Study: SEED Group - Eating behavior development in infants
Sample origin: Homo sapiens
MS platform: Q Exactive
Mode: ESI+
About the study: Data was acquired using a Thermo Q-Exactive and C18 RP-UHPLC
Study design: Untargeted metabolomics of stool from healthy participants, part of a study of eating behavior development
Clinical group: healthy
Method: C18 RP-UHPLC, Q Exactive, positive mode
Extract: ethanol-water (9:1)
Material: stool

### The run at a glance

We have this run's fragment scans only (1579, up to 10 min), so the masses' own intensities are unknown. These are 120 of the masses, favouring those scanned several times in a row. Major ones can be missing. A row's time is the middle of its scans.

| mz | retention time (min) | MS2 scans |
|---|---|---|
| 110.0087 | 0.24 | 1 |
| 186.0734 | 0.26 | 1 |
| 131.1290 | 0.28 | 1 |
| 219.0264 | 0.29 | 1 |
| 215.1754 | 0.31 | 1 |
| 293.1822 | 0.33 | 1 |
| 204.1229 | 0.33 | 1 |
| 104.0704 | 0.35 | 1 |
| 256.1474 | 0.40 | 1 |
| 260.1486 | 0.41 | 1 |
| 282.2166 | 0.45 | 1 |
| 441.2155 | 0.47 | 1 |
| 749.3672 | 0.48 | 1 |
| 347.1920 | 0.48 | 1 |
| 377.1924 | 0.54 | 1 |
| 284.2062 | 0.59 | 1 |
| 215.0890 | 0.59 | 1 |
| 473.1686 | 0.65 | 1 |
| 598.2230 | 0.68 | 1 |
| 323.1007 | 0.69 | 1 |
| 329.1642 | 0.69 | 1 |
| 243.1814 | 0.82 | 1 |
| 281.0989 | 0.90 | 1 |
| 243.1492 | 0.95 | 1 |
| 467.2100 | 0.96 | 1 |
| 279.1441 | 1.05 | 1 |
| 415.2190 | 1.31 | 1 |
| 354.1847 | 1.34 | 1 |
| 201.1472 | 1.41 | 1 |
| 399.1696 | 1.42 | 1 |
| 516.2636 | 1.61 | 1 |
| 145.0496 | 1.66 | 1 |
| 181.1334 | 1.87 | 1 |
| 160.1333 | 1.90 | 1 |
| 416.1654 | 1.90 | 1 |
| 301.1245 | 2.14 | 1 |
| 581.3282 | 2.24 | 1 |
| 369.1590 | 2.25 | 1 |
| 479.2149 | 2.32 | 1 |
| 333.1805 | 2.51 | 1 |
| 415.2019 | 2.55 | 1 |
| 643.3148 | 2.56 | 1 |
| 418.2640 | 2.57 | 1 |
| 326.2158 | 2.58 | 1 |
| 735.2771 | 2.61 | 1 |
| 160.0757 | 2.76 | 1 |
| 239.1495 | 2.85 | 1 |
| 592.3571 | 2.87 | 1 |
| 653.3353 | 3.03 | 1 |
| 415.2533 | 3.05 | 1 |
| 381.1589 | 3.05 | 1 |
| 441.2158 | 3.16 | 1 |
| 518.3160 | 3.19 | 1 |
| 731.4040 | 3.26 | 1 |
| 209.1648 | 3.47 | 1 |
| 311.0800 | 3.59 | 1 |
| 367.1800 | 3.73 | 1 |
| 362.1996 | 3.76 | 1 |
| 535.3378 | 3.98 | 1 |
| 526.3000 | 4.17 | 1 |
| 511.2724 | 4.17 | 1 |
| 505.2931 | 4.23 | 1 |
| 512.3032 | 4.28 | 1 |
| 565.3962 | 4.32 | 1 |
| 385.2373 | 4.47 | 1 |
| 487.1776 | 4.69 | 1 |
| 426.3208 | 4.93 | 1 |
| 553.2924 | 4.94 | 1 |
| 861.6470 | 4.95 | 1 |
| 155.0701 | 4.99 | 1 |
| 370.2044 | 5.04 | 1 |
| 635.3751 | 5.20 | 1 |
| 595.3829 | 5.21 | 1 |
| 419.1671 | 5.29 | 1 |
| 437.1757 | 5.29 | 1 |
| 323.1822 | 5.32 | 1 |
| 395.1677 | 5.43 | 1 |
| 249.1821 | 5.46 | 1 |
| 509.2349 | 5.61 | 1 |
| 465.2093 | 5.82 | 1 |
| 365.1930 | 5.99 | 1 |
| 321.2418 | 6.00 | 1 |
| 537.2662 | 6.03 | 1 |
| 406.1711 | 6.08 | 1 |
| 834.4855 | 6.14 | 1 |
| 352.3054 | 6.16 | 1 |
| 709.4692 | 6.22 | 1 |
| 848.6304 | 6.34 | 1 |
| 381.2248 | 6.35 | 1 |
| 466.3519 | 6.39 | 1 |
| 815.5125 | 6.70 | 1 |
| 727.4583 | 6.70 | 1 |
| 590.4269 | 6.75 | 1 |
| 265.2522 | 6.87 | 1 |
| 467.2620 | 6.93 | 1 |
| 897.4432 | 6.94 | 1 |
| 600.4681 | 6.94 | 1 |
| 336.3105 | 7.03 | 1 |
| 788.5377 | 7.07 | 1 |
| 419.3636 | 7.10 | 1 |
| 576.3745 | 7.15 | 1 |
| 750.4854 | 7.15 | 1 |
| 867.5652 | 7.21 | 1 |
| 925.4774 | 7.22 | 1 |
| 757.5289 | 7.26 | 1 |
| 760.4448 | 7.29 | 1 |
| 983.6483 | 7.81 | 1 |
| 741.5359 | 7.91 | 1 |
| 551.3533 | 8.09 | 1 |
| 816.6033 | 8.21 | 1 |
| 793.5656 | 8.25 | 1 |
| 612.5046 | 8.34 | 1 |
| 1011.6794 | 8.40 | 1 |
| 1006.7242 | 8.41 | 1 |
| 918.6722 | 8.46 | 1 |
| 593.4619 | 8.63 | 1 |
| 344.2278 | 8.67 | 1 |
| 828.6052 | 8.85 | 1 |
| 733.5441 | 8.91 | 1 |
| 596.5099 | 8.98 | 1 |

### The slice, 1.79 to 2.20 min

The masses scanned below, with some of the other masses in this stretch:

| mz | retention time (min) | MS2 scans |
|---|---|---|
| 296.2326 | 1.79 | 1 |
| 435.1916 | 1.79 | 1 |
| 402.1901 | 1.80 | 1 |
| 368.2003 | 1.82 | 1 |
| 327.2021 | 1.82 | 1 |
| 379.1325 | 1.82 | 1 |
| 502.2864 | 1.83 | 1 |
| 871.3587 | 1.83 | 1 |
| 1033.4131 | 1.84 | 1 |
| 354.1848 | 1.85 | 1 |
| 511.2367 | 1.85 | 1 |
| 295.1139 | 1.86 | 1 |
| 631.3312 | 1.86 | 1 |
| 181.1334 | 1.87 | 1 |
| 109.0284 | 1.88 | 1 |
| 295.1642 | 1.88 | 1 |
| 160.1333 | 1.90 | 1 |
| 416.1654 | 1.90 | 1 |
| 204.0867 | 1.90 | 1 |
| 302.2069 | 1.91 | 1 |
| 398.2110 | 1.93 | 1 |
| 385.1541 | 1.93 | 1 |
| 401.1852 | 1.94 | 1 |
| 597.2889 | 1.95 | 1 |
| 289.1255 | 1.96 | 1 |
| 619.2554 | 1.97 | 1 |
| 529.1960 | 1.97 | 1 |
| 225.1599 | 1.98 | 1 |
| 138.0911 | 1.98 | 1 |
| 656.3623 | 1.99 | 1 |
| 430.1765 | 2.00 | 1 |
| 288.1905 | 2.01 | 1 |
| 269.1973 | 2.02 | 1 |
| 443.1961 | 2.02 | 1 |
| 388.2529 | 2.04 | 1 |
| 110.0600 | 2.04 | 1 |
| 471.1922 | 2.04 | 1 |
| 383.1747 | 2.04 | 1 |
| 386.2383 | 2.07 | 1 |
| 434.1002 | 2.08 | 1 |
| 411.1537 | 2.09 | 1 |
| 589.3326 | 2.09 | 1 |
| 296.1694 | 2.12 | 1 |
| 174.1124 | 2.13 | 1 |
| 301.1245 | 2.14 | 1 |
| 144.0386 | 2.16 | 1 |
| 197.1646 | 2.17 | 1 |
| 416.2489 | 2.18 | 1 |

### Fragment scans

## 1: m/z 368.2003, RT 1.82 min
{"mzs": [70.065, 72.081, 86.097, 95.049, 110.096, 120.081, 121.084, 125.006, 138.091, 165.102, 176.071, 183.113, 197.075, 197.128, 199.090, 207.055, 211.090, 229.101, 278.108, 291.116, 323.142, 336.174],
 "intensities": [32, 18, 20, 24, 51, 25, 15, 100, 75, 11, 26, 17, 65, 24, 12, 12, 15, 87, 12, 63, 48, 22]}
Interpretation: Tentative composition C18H30N3O3S+.
Fragment ions: 336.174: C17H26N3O2S+ (loss of CH4O) | 323.142: C16H23N2O3S+ (loss of C2H7N) | 291.116: C15H19N2O2S+ | 278.108: C14H18N2O2S+• | 229.101: C10H17N2O2S+ (loss of C8H13NO) | 211.090: C10H15N2OS+ (loss of C8H15NO2) | 199.090: C9H15N2OS+ (loss of C9H15NO2) | 197.128: C10H17N2O2+ (loss of C8H13NOS) | 197.075: C9H13N2OS+ (loss of C9H17NO2) | 183.113: C9H15N2O2+ (loss of C9H15NOS) | 176.071: C10H10NO2+ (loss of C8H20N2OS) | 165.102: C9H13N2O+ | 138.091: C8H12NO+ | 125.006: C6H5OS+ | 120.081: C8H10N+ | 110.096: C7H12N+ | 95.049: C6H7O+ | 86.097: C5H12N+ | 72.081: C4H10N+ | 70.065: C4H8N+

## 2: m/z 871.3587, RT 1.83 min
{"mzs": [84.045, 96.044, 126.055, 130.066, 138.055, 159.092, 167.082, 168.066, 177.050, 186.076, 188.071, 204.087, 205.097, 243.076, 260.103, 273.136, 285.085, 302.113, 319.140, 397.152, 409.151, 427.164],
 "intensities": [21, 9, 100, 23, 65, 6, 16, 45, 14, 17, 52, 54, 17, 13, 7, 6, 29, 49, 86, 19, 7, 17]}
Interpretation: Tentative composition C40H56N4NaO16+. This ion alone may not settle the call.
Fragment ions: 302.113: C15H16N3O4+ | 285.085: C13H14N2NaO4+ | 273.136: C17H18N2Na+ | 260.103: C13H14N3O3+ | 243.076: C13H11N2O3+ | 205.097: C11H13N2O2+ | 204.087: C8H14NO5+ | 188.071: C11H10NO2+ | 186.076: C8H12NO4+ | 177.050: C5H9N2O5+ | 168.066: C8H10NO3+ | 167.082: C8H11N2O2+ | 159.092: C10H11N2+ | 138.055: C7H8NO2+ | 130.066: C9H8N+ | 126.055: C6H8NO2+ | 96.044: C5H6NO+ | 84.045: C4H6NO+

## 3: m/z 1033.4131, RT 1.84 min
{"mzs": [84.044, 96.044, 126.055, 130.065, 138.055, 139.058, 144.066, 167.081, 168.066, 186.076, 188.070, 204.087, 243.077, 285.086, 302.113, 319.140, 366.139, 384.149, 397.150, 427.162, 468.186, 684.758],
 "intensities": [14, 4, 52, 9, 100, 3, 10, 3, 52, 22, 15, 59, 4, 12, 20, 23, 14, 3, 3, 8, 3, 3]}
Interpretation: By mass alone: 168.066 C8H10NO3+, 144.066 C6H10NO3+, 138.055 C7H8NO2+, 130.065 C9H8N+, 126.055 C6H8NO2+, 84.044 C4H6NO+. Formula: undetermined. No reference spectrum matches.

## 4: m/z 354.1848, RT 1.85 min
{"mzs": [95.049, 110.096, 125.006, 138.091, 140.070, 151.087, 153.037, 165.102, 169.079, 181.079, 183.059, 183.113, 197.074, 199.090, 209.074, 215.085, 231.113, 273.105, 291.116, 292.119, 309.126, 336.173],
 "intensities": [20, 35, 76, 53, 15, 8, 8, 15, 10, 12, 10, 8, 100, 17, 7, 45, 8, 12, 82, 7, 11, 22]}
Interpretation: Tentative composition C17H28N3O3S+.
Fragment ions: 336.173: C17H26N3O2S+ (loss of H2O) | 309.126: C15H21N2O3S+ (loss of C2H7N) | 291.116: C15H19N2O2S+ | 273.105: C15H17N2OS+ | 231.113: C13H15N2O2+ | 215.085: C9H15N2O2S+ (loss of C8H13NO) | 209.074: C10H13N2OS+ (loss of C7H15NO2) | 199.090: C9H15N2OS+ (loss of C8H13NO2) | 197.074: C9H13N2OS+ (loss of C8H15NO2) | 183.113: C9H15N2O2+ (loss of C8H13NOS) | 183.059: C8H11N2OS+ (loss of C9H17NO2) | 181.079: C9H13N2S+ (loss of C8H15NO3) | 169.079: C8H13N2S+ (loss of C9H15NO3) | 165.102: C9H13N2O+ (loss of C8H15NO2S) | 153.037: C8H9OS+ | 151.087: C8H11N2O+ | 140.070: C7H10NO2+ | 138.091: C8H12NO+ | 125.006: C6H5OS+ | 110.096: C7H12N+ | 95.049: C6H7O+

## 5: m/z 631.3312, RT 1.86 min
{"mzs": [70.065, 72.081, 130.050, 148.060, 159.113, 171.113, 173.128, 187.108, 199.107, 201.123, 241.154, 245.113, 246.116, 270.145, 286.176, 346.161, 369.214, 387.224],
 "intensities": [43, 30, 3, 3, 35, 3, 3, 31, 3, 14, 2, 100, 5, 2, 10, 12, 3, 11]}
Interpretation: Likely formula C27H46N6O11 ([M+H]+, ion C27H47N6O11+).
Fragment ions: 346.161: C14H24N3O7+ | 286.176: C13H24N3O4+ | 245.113: C10H17N2O5+ | 201.123: C9H17N2O3+ | 187.108: C8H15N2O3+ | 159.113: C7H15N2O2+ | 72.081: C4H10N+ | 70.065: C4H8N+

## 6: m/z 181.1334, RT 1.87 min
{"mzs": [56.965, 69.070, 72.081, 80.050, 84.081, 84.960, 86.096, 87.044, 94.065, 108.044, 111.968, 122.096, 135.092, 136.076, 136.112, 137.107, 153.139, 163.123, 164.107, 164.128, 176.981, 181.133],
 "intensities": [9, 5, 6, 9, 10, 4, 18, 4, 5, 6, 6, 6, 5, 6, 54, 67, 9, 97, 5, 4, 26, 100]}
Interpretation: The ion is C10H17N2O+.
Fragment ions: 181.133: C10H17N2O+ precursor | 164.107: C10H14NO+ (loss of NH3) | 163.123: C10H15N2+ (loss of H2O) | 153.139: C9H17N2+ (loss of CO) | 137.107: C8H13N2+ (loss of C2H4O) | 136.112: C9H14N+ (loss of CH3NO) | 136.076: C8H10NO+ (loss of C2H7N) | 135.092: C8H11N2+ (loss of C2H6O) | 122.096: C8H12N+ (loss of C2H5NO) | 108.044: C6H6NO+ (loss of C4H11N) | 94.065: C6H8N+ (loss of C4H9NO) | 86.096: C5H12N+ (loss of C5H5NO) | 84.081: C5H10N+ (loss of C5H7NO) | 80.050: C5H6N+ (loss of C5H11NO) | 72.081: C4H10N+ (loss of C6H7NO) | 69.070: C5H9+ (loss of C5H8N2O)

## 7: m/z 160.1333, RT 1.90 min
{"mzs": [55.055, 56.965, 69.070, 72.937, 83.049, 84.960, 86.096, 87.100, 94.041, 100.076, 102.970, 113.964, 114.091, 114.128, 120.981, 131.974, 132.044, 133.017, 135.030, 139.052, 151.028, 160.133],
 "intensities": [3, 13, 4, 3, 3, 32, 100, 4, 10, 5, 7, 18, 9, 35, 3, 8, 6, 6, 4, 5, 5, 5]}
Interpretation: The ion is C8H18NO2+.
Fragment ions: 160.133: C8H18NO2+ precursor | 114.128: C7H16N+ (loss of CH2O2) | 114.091: C6H12NO+ (loss of C2H6O) | 100.076: C5H10NO+ (loss of C3H8O) | 86.096: C5H12N+ (loss of C3H6O2) | 69.070: C5H9+ (loss of C3H9NO2)

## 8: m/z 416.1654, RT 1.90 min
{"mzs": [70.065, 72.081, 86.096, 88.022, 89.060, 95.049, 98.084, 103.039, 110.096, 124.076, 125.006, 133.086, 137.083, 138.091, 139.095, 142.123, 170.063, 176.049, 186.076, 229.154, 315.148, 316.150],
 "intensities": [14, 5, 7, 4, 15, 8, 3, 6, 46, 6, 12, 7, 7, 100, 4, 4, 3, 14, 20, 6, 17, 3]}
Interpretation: By mass alone: 138.091 C8H12NO+, 124.076 C7H10NO+, 110.096 C7H12N+, 103.039 C4H7O3+, 95.049 C6H7O+, 89.060 C4H9O2+, 86.096 C5H12N+, 72.081 C4H10N+, 70.065 C4H8N+. Tentative formulas, best first: C17H26N3O9+ 0.33. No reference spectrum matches.

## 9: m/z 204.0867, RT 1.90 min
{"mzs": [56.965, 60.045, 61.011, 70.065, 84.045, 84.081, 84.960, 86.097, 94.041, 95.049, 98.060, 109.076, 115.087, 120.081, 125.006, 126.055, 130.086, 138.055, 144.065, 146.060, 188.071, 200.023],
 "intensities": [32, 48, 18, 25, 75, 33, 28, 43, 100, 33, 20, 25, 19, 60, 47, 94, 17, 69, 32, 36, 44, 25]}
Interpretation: The ion is C8H14NO5+.
Fragment ions: 144.065: C6H10NO3+ (loss of C2H4O2) | 138.055: C7H8NO2+ | 130.086: C6H12NO2+ (loss of C2H2O3) | 126.055: C6H8NO2+ (loss of C2H6O3) | 98.060: C5H8NO+ (loss of C3H6O4) | 95.049: C6H7O+ (loss of C2H7NO4) | 94.041: C6H6O+• | 86.097: C5H12N+ (loss of C3H2O5) | 84.081: C5H10N+ (loss of C3H4O5) | 84.045: C4H6NO+ (loss of C4H8O4) | 70.065: C4H8N+ (loss of C4H6O5) | 60.045: C2H6NO+ (loss of C6H8O4)

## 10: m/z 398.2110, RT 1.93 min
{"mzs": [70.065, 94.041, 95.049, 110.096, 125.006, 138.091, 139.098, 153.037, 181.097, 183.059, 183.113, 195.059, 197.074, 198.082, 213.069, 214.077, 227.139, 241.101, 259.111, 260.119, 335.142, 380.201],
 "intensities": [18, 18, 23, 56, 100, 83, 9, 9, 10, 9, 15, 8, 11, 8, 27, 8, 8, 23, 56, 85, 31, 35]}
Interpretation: Tentative composition C19H32N3O4S+.
Fragment ions: 380.201: C19H30N3O3S+ (loss of H2O) | 335.142: C17H23N2O3S+ | 259.111: C11H19N2O3S+ (loss of C8H13NO) | 241.101: C11H17N2O2S+ (loss of C8H15NO2) | 227.139: C11H19N2O3+ (loss of C8H13NOS) | 197.074: C9H13N2OS+ | 195.059: C9H11N2OS+ | 183.113: C9H15N2O2+ | 183.059: C8H11N2OS+ | 181.097: C9H13N2O2+ | 153.037: C8H9OS+ | 138.091: C8H12NO+ | 125.006: C6H5OS+ | 110.096: C7H12N+ | 95.049: C6H7O+ | 94.041: C6H6O+• | 70.065: C4H8N+

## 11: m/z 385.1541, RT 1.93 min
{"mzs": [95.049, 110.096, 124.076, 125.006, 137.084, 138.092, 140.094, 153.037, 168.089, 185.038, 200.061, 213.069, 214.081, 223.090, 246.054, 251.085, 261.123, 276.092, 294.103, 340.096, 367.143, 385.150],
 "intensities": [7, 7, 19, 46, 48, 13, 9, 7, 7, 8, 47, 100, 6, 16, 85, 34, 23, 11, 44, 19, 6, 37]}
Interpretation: Losses from the precursor: C2H7N to 340.096. Tentative formulas, best first: C24H21N2O3+ 0.75; C16H25N4O5S+ 0.20. The first would be C24H20N2O3 as [M+H]+. If C24H21N2O3+: assigned product ions: 367.143 C24H19N2O2+, 340.096 C22H14NO3+, 251.085 C20H11+, 213.069 C17H9+, 138.092 C8H12NO+, 124.076 C7H10NO+, 110.096 C7H12N+, 95.049 C6H7O+. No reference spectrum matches.

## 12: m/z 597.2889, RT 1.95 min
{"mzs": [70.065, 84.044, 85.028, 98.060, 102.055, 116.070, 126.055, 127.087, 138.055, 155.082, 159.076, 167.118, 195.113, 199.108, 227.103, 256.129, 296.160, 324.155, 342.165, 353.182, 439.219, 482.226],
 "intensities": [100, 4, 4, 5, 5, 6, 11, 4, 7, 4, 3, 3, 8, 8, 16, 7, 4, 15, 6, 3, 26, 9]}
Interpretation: Likely formula C26H40N6O10 ([M+H]+, ion C26H41N6O10+).
Fragment ions: 482.226: C21H32N5O8+ (loss of C5H9NO2) | 439.219: C20H31N4O7+ (loss of C6H10N2O3) | 342.165: C15H24N3O6+ | 324.155: C15H22N3O5+ | 256.129: C11H18N3O4+ | 227.103: C10H15N2O4+ | 199.108: C9H15N2O3+ | 195.113: C10H15N2O2+ | 155.082: C7H11N2O2+ | 138.055: C7H8NO2+ | 127.087: C6H11N2O+ | 126.055: C6H8NO2+ | 116.070: C5H10NO2+ | 102.055: C4H8NO2+ | 98.060: C5H8NO+ | 70.065: C4H8N+

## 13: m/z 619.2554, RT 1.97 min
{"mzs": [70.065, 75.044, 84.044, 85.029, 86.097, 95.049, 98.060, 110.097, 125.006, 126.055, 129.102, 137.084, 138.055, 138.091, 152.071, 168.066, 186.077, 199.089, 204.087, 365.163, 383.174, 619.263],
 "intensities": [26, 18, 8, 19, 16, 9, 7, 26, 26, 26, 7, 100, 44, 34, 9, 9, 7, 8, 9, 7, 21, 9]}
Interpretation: By mass alone: 168.066 C8H10NO3+, 152.071 C8H10NO2+, 138.091 C8H12NO+, 138.055 C7H8NO2+, 126.055 C6H8NO2+, 110.097 C7H12N+, 95.049 C6H7O+, 86.097 C5H12N+, 85.029 C4H5O2+, 84.044 C4H6NO+, 75.044 C3H7O2+, 70.065 C4H8N+. Possible markers: 86.097 (leucine or isoleucine immonium), 70.065 (proline immonium). Formula: undetermined. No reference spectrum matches.

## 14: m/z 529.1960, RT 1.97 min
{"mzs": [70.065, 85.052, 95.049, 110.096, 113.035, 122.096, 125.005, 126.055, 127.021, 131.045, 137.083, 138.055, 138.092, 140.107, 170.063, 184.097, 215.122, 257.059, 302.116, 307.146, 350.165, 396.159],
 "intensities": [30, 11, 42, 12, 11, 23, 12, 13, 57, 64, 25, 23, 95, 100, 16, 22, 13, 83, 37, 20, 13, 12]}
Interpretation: By mass alone: 140.107 C8H14NO+, 138.092 C8H12NO+, 138.055 C7H8NO2+, 126.055 C6H8NO2+, 122.096 C8H12N+, 113.035 C4H5N2O2+, 110.096 C7H12N+, 95.049 C6H7O+, 70.065 C4H8N+. Possible markers: 70.065 (proline immonium). Formula: undetermined. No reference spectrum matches.

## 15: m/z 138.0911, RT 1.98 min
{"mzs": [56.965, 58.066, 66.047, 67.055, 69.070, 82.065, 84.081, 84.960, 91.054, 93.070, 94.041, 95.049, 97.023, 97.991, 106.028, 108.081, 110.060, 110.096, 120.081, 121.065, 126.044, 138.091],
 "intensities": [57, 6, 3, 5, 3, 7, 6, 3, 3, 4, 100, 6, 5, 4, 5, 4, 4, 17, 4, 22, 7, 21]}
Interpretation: The ion is C8H12NO+.
Fragment ions: 138.091: C8H12NO+ precursor | 121.065: C8H9O+ (loss of NH3) | 110.096: C7H12N+ (loss of CO) | 110.060: C6H8NO+ (loss of C2H4) | 108.081: C7H10N+ (loss of CH2O) | 95.049: C6H7O+ (loss of C2H5N) | 94.041: C6H6O+• | 93.070: C7H9+ (loss of CH3NO) | 84.081: C5H10N+ (loss of C3H2O) | 82.065: C5H8N+ (loss of C3H4O) | 67.055: C5H7+ (loss of C3H5NO) | 58.066: C3H8N+ (loss of C5H4O)

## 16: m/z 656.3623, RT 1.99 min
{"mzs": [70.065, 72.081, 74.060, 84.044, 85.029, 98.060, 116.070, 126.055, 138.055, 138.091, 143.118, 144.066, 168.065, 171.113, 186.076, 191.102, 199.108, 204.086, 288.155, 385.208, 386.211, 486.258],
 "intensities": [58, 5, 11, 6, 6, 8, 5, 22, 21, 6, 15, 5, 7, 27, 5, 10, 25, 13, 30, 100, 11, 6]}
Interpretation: Likely formula C29H49N7O10 ([M+H]+, ion C29H50N7O10+).
Fragment ions: 288.155: C12H22N3O5+ | 204.086: C8H14NO5+ | 199.108: C9H15N2O3+ | 191.102: C7H15N2O4+ | 186.076: C8H12NO4+ | 171.113: C8H15N2O2+ | 168.065: C8H10NO3+ | 144.066: C6H10NO3+ | 143.118: C7H15N2O+ | 138.091: C8H12NO+ | 138.055: C7H8NO2+ | 126.055: C6H8NO2+ | 116.070: C5H10NO2+ | 98.060: C5H8NO+ | 85.029: C4H5O2+ | 84.044: C4H6NO+ | 74.060: C3H8NO+ | 72.081: C4H10N+ | 70.065: C4H8N+
Structure candidates for C29H49N7O10 [M+H]+, most likely first: CC(N)C(=O)NC(C(=O)NC(C(=O)N1CCCC1C(=O)N1CCCC1C(=O)NC(C(=O)NC(C)C(=O)O)C(C)O)C(C)O)C(C)C (in silico) (15%) | something else (85%)

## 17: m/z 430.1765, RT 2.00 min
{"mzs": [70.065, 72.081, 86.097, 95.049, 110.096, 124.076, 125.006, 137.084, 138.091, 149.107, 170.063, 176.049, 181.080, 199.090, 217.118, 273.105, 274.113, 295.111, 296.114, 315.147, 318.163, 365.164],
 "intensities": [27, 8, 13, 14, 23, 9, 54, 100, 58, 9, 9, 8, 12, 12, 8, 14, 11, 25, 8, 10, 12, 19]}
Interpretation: By mass alone: 149.107 C9H13N2+, 138.091 C8H12NO+, 124.076 C7H10NO+, 110.096 C7H12N+, 95.049 C6H7O+, 86.097 C5H12N+, 72.081 C4H10N+, 70.065 C4H8N+. Possible markers: 70.065 (proline immonium). Formula: undetermined. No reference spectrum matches.

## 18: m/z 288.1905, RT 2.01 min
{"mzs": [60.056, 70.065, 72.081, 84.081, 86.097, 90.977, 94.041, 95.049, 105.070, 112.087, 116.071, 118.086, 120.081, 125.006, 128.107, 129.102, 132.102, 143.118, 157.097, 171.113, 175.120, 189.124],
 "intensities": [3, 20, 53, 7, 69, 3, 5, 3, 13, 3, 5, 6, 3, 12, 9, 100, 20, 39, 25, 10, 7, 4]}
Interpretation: Likely formula C13H25N3O4 ([M+H]+, ion C13H26N3O4+).
Fragment ions: 189.124: C8H17N2O3+ (loss of C5H9NO) | 171.113: C8H15N2O2+ (loss of C5H11NO2) | 157.097: C7H13N2O2+ (loss of C6H13NO2) | 143.118: C7H15N2O+ (loss of C6H11NO3) | 132.102: C6H14NO2+ (loss of C7H12N2O2) | 129.102: C6H13N2O+ (loss of C7H13NO3) | 128.107: C7H14NO+ (loss of C6H12N2O3) | 118.086: C5H12NO2+ (loss of C8H14N2O2) | 116.071: C5H10NO2+ (loss of C8H16N2O2) | 105.070: C8H9+ | 86.097: C5H12N+ | 84.081: C5H10N+ | 72.081: C4H10N+ | 70.065: C4H8N+
Structure candidates for C13H25N3O4 [M+H]+, most likely first: Gly-Ile-Val, CCC(C)C(NC(=O)CN)C(=O)NC(C(=O)O)C(C)C (7%) | Gly-Val-Ile, CCC(C)C(NC(=O)C(NC(=O)CN)C(C)C)C(=O)O (6%) | something else (87%)

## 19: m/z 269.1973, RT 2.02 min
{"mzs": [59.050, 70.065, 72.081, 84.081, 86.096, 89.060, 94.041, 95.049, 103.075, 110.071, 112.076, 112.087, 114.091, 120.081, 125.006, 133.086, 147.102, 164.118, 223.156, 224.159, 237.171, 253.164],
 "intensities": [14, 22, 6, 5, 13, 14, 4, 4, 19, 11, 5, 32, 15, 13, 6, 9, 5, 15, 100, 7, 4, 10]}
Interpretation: Losses from the precursor: C2H6O to 223.156. By mass alone: 164.118 C9H14N3+, 120.081 C8H10N+, 114.091 C6H12NO+, 112.087 C5H10N3+, 112.076 C6H10NO+, 110.071 C5H8N3+, 86.096 C5H12N+, 84.081 C5H10N+, 72.081 C4H10N+, 70.065 C4H8N+, 59.050 C3H7O+. Possible markers: 70.065 (proline immonium). Tentative formulas, best first: C13H25N4O2+ 0.21. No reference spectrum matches.

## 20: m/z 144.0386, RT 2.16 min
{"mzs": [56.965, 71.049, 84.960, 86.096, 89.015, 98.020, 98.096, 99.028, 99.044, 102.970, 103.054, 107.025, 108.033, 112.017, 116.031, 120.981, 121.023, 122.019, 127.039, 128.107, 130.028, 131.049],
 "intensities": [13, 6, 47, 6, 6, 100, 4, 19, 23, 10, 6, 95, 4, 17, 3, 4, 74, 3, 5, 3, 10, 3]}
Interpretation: Formula: undetermined. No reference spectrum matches.

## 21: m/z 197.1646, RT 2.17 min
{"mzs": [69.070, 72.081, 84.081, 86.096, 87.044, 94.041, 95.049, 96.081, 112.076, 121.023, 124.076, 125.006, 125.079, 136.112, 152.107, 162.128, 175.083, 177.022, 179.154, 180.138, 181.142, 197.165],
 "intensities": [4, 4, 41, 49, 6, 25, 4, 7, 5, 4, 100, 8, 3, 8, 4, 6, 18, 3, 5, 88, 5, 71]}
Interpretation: The ion is C11H21N2O+.
Fragment ions: 197.165: C11H21N2O+ precursor | 180.138: C11H18NO+ (loss of NH3) | 179.154: C11H19N2+ (loss of H2O) | 162.128: C11H16N+ (loss of H2O + NH3) | 136.112: C9H14N+ (loss of C2H7NO) | 124.076: C7H10NO+ (loss of C4H11N) | 112.076: C6H10NO+ (loss of C5H11N) | 96.081: C6H10N+ (loss of C5H11NO) | 94.041: C6H6O+• | 86.096: C5H12N+ (loss of C6H9NO) | 84.081: C5H10N+ (loss of C6H11NO)

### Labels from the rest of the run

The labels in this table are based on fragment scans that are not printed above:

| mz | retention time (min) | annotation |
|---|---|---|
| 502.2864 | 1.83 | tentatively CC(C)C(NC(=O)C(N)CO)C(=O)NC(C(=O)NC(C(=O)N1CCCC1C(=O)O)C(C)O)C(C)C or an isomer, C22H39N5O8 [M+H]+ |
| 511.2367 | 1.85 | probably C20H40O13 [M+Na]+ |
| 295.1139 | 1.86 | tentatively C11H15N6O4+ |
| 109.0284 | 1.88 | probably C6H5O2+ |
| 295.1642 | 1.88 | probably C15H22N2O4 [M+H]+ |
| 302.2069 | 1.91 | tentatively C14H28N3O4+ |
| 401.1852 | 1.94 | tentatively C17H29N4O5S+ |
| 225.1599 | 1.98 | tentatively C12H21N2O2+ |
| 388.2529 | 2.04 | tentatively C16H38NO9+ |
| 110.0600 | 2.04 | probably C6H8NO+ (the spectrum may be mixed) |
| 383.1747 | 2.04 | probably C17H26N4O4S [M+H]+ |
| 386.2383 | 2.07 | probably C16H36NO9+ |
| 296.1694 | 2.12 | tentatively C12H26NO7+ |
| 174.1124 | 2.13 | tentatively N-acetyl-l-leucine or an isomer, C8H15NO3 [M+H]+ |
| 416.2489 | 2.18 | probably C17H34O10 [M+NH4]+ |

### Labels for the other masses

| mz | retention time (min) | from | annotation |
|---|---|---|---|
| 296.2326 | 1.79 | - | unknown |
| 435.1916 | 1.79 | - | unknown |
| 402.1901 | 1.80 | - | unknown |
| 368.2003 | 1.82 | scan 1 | tentatively C18H30N3O3S+ |
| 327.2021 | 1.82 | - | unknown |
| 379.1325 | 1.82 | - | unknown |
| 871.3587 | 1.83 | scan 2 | tentatively C40H56N4NaO16+ |
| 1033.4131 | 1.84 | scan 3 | unknown |
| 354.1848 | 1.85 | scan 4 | tentatively C17H28N3O3S+ |
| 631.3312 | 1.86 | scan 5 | probably C27H46N6O11 [M+H]+ |
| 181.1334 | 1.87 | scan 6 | C10H17N2O+ |
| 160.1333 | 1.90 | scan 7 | C8H18NO2+ |
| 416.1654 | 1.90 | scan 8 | unknown |
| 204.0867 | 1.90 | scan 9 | C8H14NO5+ |
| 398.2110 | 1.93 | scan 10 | tentatively C19H32N3O4S+ |
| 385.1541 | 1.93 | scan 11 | unknown |
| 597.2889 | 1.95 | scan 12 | probably C26H40N6O10 [M+H]+ |
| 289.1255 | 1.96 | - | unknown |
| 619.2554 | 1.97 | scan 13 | unknown |
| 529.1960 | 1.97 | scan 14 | unknown |
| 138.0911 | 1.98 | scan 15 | C8H12NO+ |
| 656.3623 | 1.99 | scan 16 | probably C29H49N7O10 [M+H]+ |
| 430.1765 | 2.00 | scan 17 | unknown |
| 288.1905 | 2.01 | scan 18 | probably C13H25N3O4 [M+H]+ |
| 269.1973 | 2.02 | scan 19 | unknown |
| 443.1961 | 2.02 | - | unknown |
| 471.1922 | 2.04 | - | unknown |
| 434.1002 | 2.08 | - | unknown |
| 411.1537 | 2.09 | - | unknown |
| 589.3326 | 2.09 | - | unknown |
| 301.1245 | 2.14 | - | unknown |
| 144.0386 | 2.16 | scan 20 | unknown |
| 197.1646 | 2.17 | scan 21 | C11H21N2O+ |